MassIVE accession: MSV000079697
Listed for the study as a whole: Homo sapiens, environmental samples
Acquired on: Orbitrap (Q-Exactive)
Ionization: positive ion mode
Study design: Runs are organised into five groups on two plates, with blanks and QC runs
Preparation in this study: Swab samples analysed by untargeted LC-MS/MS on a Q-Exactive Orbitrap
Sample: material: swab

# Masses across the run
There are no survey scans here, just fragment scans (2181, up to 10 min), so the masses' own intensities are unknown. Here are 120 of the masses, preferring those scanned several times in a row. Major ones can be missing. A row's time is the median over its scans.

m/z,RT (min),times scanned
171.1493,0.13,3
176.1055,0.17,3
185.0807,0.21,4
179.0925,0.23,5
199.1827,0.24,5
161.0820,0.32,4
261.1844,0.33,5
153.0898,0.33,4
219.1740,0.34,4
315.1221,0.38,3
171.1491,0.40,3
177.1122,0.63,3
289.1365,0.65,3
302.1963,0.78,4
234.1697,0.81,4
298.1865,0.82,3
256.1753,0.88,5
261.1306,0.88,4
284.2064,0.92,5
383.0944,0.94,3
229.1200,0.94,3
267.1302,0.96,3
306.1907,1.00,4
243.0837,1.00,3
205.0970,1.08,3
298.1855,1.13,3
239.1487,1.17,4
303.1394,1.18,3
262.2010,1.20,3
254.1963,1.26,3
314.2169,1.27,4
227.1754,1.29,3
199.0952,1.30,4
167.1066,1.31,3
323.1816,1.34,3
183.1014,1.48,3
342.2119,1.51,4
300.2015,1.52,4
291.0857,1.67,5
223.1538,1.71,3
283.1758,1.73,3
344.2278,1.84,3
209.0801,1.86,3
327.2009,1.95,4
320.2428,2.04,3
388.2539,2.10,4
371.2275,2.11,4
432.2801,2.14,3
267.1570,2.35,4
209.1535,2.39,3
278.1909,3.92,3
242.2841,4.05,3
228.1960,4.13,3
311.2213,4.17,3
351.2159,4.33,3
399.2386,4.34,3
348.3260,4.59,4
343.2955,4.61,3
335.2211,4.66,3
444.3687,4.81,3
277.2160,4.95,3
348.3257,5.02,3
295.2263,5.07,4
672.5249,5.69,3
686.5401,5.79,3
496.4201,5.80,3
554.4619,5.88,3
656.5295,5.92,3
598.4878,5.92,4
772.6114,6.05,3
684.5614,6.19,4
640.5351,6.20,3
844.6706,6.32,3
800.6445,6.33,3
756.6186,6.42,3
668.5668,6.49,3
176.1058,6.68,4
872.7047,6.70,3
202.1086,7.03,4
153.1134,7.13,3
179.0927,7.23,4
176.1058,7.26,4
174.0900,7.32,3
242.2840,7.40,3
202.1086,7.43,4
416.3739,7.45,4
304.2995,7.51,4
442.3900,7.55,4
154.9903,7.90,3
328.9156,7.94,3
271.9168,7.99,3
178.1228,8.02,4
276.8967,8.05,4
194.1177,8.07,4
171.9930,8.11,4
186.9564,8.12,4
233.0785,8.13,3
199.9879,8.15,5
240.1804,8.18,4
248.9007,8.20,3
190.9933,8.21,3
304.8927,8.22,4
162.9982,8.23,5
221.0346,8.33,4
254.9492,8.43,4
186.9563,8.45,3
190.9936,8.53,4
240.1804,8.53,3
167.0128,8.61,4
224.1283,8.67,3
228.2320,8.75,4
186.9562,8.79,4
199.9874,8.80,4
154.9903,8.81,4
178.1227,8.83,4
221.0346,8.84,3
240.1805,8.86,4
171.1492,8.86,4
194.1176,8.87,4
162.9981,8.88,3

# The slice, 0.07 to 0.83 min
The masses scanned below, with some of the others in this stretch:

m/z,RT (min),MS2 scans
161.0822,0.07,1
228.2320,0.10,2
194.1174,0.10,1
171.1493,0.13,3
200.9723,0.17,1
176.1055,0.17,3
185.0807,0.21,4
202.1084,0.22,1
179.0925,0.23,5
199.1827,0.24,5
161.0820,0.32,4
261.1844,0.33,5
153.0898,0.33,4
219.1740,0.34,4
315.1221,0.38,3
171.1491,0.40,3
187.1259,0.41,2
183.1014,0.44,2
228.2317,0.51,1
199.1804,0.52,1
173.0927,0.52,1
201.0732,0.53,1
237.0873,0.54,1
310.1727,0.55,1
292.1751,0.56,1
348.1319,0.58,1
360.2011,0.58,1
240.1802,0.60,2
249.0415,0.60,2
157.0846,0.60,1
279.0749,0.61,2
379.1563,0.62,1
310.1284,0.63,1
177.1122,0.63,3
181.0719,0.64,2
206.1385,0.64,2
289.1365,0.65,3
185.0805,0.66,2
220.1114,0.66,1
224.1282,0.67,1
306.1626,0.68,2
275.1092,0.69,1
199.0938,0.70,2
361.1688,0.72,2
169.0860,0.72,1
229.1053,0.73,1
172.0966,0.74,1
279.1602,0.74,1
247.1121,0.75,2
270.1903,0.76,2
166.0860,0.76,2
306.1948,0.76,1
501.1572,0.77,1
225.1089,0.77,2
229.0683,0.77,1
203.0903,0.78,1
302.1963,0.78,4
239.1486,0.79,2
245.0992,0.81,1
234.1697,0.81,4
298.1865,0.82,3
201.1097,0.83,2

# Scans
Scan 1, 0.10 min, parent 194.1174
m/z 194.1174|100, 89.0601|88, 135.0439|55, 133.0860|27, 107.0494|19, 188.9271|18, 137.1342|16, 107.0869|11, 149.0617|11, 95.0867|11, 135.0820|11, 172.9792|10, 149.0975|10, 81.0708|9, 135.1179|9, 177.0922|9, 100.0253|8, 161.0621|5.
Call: Composition C11H16NO2+; not identified further. Estimated probability 0.99.

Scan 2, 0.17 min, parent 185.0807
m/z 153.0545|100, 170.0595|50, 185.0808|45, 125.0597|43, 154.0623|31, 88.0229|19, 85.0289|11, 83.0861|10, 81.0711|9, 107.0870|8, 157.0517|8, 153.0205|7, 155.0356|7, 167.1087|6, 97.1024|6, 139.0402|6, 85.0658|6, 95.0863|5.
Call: Peaks explained: 153.0545 C8H9O3+, 125.0597 C7H9O2+, 95.0863 C7H11+, 85.0658 C5H9O+, 85.0289 C4H5O2+, 83.0861 C6H11+. C9H13O4+; most likely C9H12O4 as [M+H]+. No structure assigned. Estimated probability 0.99. Likely class: Phenols.

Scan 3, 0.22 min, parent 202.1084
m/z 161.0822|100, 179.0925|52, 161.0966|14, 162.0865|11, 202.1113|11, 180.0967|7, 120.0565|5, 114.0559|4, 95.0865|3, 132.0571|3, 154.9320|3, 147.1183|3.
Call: Composition C10H12N5+; not identified further. Estimated probability 0.99.

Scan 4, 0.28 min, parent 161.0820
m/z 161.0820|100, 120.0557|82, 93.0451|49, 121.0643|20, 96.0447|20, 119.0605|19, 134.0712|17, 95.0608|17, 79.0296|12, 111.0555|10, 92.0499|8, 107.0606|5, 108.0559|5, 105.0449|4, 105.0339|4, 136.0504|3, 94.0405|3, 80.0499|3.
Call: Assigned product ions: 120.0557 C6H6N3+, 93.0451 C5H5N2+. Composition C8H9N4+; not identified further. Estimated probability 0.97.

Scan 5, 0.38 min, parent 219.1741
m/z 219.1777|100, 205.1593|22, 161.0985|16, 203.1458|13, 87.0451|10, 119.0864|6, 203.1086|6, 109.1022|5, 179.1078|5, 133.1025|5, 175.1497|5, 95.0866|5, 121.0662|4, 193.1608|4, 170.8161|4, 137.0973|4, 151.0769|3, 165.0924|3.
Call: Small ions: 119.0864 C9H11+, 109.1022 C8H13+, 95.0866 C7H11+. Formula: undetermined. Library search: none.

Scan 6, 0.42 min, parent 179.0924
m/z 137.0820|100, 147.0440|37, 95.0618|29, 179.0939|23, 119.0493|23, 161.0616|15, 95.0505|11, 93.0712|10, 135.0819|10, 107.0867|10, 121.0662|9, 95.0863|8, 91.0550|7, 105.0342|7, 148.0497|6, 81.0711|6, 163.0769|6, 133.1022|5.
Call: Losses from the precursor: C2H2O to 137.0820. Ion formula probably C8H11N4O+. A better scan would help confirm this.

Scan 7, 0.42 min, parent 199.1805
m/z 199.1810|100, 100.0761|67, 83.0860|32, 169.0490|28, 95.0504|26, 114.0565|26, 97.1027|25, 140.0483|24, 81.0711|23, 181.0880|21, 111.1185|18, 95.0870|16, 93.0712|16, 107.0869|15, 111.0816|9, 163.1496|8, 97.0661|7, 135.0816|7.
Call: Ion formula probably C11H23N2O+. Another ion of the same compound would help confirm this.

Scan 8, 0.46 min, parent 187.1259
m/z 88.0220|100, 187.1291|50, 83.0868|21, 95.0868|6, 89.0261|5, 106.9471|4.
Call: Ranked ion formulas (unconfirmed): C9H19N2S+, score 0.43. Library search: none.

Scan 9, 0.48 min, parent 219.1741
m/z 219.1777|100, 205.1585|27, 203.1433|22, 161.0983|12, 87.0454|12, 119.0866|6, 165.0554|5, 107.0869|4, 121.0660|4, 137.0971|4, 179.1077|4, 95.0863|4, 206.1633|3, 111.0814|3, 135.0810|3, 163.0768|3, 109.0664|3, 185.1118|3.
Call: Small ions: 137.0971 C9H13O+, 135.0810 C9H11O+, 111.0814 C7H11O+, 95.0863 C7H11+. Formula: undetermined. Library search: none.

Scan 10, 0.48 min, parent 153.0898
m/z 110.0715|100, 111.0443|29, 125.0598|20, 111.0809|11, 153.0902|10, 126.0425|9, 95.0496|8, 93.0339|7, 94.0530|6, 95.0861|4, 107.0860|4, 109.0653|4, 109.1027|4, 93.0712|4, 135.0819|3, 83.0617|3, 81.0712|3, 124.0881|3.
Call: Losses from the precursor: C2H4 to 125.0598, C3H6 to 111.0443. C9H13O2+; most likely C9H12O2 as [M+H]+. No structure assigned.

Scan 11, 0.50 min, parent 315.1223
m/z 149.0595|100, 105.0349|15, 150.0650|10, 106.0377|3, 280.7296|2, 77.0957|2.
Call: C18H19O5+; most likely C18H18O5 as [M+H]+. No structure assigned. A better scan would help confirm this. Estimated probability 0.75.
Candidates for C18H18O5 [M+H]+, with the chance of each:
  Diethylene glycol dibenzoate, O=C(OCCOCCOC(=O)c1ccccc1)c1ccccc1 (12%)
  other (88%)

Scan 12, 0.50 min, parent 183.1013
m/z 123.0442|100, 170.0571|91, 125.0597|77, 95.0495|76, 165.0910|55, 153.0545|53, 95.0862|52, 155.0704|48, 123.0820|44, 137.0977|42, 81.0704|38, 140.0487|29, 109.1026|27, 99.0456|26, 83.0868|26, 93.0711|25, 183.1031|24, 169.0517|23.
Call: Losses from the precursor: H2O to 165.0910, C2H4 to 155.0704. C10H15O3+; most likely C10H14O3 as [M+H]+. No structure assigned. Estimated probability 0.85.

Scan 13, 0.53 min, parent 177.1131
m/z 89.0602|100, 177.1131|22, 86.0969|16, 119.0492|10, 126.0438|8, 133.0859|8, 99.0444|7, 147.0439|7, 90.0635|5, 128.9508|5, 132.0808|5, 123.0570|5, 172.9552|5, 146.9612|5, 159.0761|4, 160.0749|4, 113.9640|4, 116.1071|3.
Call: The ion at 89.0602 would be the monomer if this is a proton-bound dimer. Small ions: 132.0808 C9H10N+, 89.0602 C4H9O2+, 86.0969 C5H12N+. Possible markers: 89.0602 (polyethylene glycol unit), 86.0969 (leucine or isoleucine immonium). Formula: undetermined. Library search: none.

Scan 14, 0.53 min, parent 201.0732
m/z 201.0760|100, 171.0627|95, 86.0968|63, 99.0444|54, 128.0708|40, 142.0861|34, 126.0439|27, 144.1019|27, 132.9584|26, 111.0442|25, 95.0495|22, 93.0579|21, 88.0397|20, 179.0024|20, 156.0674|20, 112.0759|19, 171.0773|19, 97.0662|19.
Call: Losses from the precursor: CH2O to 171.0627. Formula: undetermined. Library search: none.

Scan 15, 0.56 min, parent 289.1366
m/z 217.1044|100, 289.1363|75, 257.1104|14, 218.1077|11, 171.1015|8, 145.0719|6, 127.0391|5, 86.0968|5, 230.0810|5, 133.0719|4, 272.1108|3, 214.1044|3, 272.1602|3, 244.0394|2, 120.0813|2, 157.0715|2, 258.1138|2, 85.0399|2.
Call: Losses from the precursor: CH4O to 257.1104. C8H17N8O4+; most likely C8H16N8O4 as [M+H]+. No structure assigned. A better scan would help confirm this. Estimated probability 0.89.
Candidates for C8H16N8O4 [M+H]+, with the chance of each:
  O=C1NCNC(=O)NCNC(=O)NCNC(=O)NCN1 (in silico) (11%)
  NC(=O)N1CNC(=O)NCN(C(N)=O)CNC(=O)NC1 (in silico) (3%)
  other (86%)

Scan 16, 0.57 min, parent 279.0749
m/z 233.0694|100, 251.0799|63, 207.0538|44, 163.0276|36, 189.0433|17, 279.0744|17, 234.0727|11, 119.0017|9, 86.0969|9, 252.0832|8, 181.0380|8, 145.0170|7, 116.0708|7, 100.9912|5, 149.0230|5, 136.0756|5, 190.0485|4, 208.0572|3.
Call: Likely metal adduct ion. Estimated probability 0.60.

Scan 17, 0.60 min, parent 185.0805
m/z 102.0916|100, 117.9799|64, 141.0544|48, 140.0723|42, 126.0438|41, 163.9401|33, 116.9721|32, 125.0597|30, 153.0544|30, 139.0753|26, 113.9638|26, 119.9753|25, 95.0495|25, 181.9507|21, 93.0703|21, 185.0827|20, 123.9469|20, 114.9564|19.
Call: Losses from the precursor: CH4O to 153.0544, CH2O2 to 139.0753, C2H4O2 to 125.0597. Composition C9H13O4+; not identified further. A better scan would help confirm this. Some main peaks are unassigned, so the spectrum may be mixed.

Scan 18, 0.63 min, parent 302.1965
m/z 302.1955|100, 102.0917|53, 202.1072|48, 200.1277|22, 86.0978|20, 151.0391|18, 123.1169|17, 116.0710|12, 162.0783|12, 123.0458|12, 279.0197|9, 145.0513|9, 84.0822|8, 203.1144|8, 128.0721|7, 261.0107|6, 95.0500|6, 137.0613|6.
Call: Ion formula probably C15H28NO5+. Estimated probability 0.66.
Candidates for C15H27NO5 [M+H]+, with the chance of each:
  CC1(C)CC(O)CC(C)(C)N1CCOC(=O)CCC(=O)O (41%)
  CC1(C)CC(OC(=O)CCC(=O)O)CC(C)(C)N1CCO (8%)
  other (51%)

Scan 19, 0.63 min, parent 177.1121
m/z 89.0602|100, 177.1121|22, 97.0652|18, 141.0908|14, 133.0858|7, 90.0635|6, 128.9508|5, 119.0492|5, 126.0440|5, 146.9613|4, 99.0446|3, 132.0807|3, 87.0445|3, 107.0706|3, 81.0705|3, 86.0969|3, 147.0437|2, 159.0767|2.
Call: Composition C8H17O4+; not identified further. Estimated probability 1.00.

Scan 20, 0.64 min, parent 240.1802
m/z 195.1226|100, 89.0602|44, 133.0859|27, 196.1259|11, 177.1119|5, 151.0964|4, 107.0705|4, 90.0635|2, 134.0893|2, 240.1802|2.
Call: Losses from the precursor: C2H7N to 195.1226. [M+NH4]+ of C10H22O5, probably 3,6,9,12-Tetraoxatetradecan-1-ol, CCOCCOCCOCCOCCO. Estimated probability 0.73. Likely class: Organooxygen compounds.
Candidates for C10H22O5 [M+NH4]+, with the chance of each:
  3,6,9,12-Tetraoxatetradecan-1-ol, CCOCCOCCOCCOCCO (73%)
  other (27%)

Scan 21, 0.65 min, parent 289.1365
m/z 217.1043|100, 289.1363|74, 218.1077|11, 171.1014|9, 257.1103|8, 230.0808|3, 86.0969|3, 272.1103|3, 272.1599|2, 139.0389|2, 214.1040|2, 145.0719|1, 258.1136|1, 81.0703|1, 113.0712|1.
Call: Ion formula probably C8H17N8O4+. A better scan would help confirm this. Estimated probability 0.68.

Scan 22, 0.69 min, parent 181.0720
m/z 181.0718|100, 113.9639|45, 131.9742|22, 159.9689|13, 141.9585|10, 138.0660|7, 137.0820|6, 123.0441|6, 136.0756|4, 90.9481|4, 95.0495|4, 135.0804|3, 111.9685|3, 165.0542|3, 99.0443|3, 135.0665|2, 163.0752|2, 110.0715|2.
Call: Losses from the precursor: HNCO to 138.0660, CO2 to 137.0820. Ion formula probably C7H9N4O2+.

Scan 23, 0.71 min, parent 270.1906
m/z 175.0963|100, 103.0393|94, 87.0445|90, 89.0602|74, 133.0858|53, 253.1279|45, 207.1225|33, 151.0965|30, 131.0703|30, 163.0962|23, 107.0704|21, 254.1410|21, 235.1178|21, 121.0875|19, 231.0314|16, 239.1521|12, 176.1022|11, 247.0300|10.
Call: C11H28NO6+; most likely C11H24O6 as [M+NH4]+. No structure assigned. Estimated probability 0.78.

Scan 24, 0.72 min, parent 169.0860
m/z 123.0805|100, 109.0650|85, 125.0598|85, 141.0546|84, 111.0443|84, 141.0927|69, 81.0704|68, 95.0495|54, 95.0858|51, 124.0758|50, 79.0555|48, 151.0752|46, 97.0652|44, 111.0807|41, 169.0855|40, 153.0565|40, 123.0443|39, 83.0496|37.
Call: Composition C9H13O3+; not identified further. Estimated probability 1.00.

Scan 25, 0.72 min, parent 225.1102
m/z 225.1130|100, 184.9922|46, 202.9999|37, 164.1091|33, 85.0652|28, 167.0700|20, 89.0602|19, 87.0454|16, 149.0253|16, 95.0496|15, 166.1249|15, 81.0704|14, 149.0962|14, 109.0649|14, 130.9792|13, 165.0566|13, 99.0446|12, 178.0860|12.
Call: Small ions: 99.0446 C5H7O2+, 89.0602 C4H9O2+, 85.0652 C5H9O+, 81.0704 C6H9+. Possible markers: 89.0602 (polyethylene glycol unit). Formula: undetermined. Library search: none.

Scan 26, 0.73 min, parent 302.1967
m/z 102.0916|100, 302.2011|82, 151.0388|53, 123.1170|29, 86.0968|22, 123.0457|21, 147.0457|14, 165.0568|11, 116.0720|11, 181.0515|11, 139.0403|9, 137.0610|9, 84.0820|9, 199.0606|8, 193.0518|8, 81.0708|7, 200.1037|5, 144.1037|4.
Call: Small ions: 123.1170 C9H15+, 102.0916 C5H12NO+, 86.0968 C5H12N+, 81.0708 C6H9+. Possible markers: 86.0968 (leucine or isoleucine immonium). Formula: undetermined. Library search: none.

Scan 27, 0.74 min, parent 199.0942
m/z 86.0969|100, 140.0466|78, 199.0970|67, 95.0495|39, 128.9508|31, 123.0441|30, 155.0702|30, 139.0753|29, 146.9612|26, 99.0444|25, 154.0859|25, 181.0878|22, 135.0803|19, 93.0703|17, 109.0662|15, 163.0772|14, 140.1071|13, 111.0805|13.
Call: Formula: undetermined. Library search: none.

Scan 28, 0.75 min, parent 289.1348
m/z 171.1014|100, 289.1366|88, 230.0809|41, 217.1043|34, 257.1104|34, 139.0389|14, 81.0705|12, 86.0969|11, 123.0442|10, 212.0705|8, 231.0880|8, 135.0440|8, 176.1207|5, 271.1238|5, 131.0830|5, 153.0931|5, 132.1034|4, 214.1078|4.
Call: Losses from the precursor: CH4O to 257.1104. Small ions: 86.0969 C5H12N+, 81.0705 C6H9+. Formula: undetermined. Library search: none.

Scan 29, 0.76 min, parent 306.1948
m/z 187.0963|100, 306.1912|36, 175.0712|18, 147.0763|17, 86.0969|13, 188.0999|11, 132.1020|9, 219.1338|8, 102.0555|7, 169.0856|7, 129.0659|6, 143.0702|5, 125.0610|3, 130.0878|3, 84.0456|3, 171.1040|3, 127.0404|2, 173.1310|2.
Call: Small ions: 129.0659 C5H9N2O2+, 102.0555 C4H8NO2+, 86.0969 C5H12N+. Formula: undetermined. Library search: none.

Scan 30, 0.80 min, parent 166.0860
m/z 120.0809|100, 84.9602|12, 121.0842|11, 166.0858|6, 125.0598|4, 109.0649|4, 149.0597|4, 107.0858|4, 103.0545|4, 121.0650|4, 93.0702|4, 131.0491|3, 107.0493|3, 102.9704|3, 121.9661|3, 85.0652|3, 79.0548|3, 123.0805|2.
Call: Fragments: 149.0597 C9H9O2+, 125.0598 C7H9O2+, 120.0809 C8H10N+, 109.0649 C7H9O+, 107.0858 C8H11+. Composition C9H12NO2+; not identified further. Estimated probability 1.00.

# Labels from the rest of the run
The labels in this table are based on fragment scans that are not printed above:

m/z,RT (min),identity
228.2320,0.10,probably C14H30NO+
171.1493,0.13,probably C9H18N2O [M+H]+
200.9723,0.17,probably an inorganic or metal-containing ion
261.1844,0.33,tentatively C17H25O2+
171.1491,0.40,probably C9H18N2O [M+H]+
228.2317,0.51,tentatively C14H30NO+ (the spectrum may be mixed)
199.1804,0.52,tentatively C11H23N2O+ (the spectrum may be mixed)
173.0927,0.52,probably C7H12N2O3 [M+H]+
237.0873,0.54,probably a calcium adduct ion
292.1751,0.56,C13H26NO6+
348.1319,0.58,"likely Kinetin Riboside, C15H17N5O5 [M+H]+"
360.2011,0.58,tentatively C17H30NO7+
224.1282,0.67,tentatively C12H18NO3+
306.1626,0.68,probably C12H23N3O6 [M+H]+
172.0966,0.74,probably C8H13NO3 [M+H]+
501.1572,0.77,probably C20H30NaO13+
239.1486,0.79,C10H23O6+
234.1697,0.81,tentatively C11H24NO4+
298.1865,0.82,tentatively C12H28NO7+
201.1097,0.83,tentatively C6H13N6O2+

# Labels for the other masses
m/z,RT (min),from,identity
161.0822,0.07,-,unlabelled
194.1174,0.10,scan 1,C11H16NO2+
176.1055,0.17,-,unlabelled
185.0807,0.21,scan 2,probably C9H12O4 [M+H]+
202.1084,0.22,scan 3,C10H12N5+
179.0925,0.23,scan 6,tentatively C8H11N4O+
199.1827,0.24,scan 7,tentatively C11H23N2O+
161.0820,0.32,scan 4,C8H9N4+
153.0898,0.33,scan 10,probably C9H12O2 [M+H]+
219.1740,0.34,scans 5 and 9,unlabelled
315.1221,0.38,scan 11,probably C18H18O5 [M+H]+
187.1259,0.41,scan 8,unlabelled
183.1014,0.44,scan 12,probably C10H14O3 [M+H]+
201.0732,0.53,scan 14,unlabelled
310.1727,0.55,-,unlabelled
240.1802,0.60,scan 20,"likely 3,6,9,12-Tetraoxatetradecan-1-ol, C10H22O5 [M+NH4]+, usually a lab contaminant"
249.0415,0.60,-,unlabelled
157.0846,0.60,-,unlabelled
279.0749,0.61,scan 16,probably a metal adduct ion
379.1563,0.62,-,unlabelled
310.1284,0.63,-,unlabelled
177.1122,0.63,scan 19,C8H17O4+
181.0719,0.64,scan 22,tentatively C7H9N4O2+
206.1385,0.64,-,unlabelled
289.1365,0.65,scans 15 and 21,probably C8H16N8O4 [M+H]+
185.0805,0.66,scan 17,probably C9H13O4+ (the spectrum may be mixed)
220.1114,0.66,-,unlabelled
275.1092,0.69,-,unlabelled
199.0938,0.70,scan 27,unlabelled
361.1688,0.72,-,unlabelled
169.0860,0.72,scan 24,C9H13O3+
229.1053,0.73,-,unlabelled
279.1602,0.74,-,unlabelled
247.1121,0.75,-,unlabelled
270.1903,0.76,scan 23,probably C11H24O6 [M+NH4]+
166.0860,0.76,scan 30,C9H12NO2+
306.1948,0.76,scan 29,unlabelled
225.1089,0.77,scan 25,unlabelled
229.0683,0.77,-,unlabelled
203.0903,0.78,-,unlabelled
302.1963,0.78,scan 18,tentatively C15H28NO5+
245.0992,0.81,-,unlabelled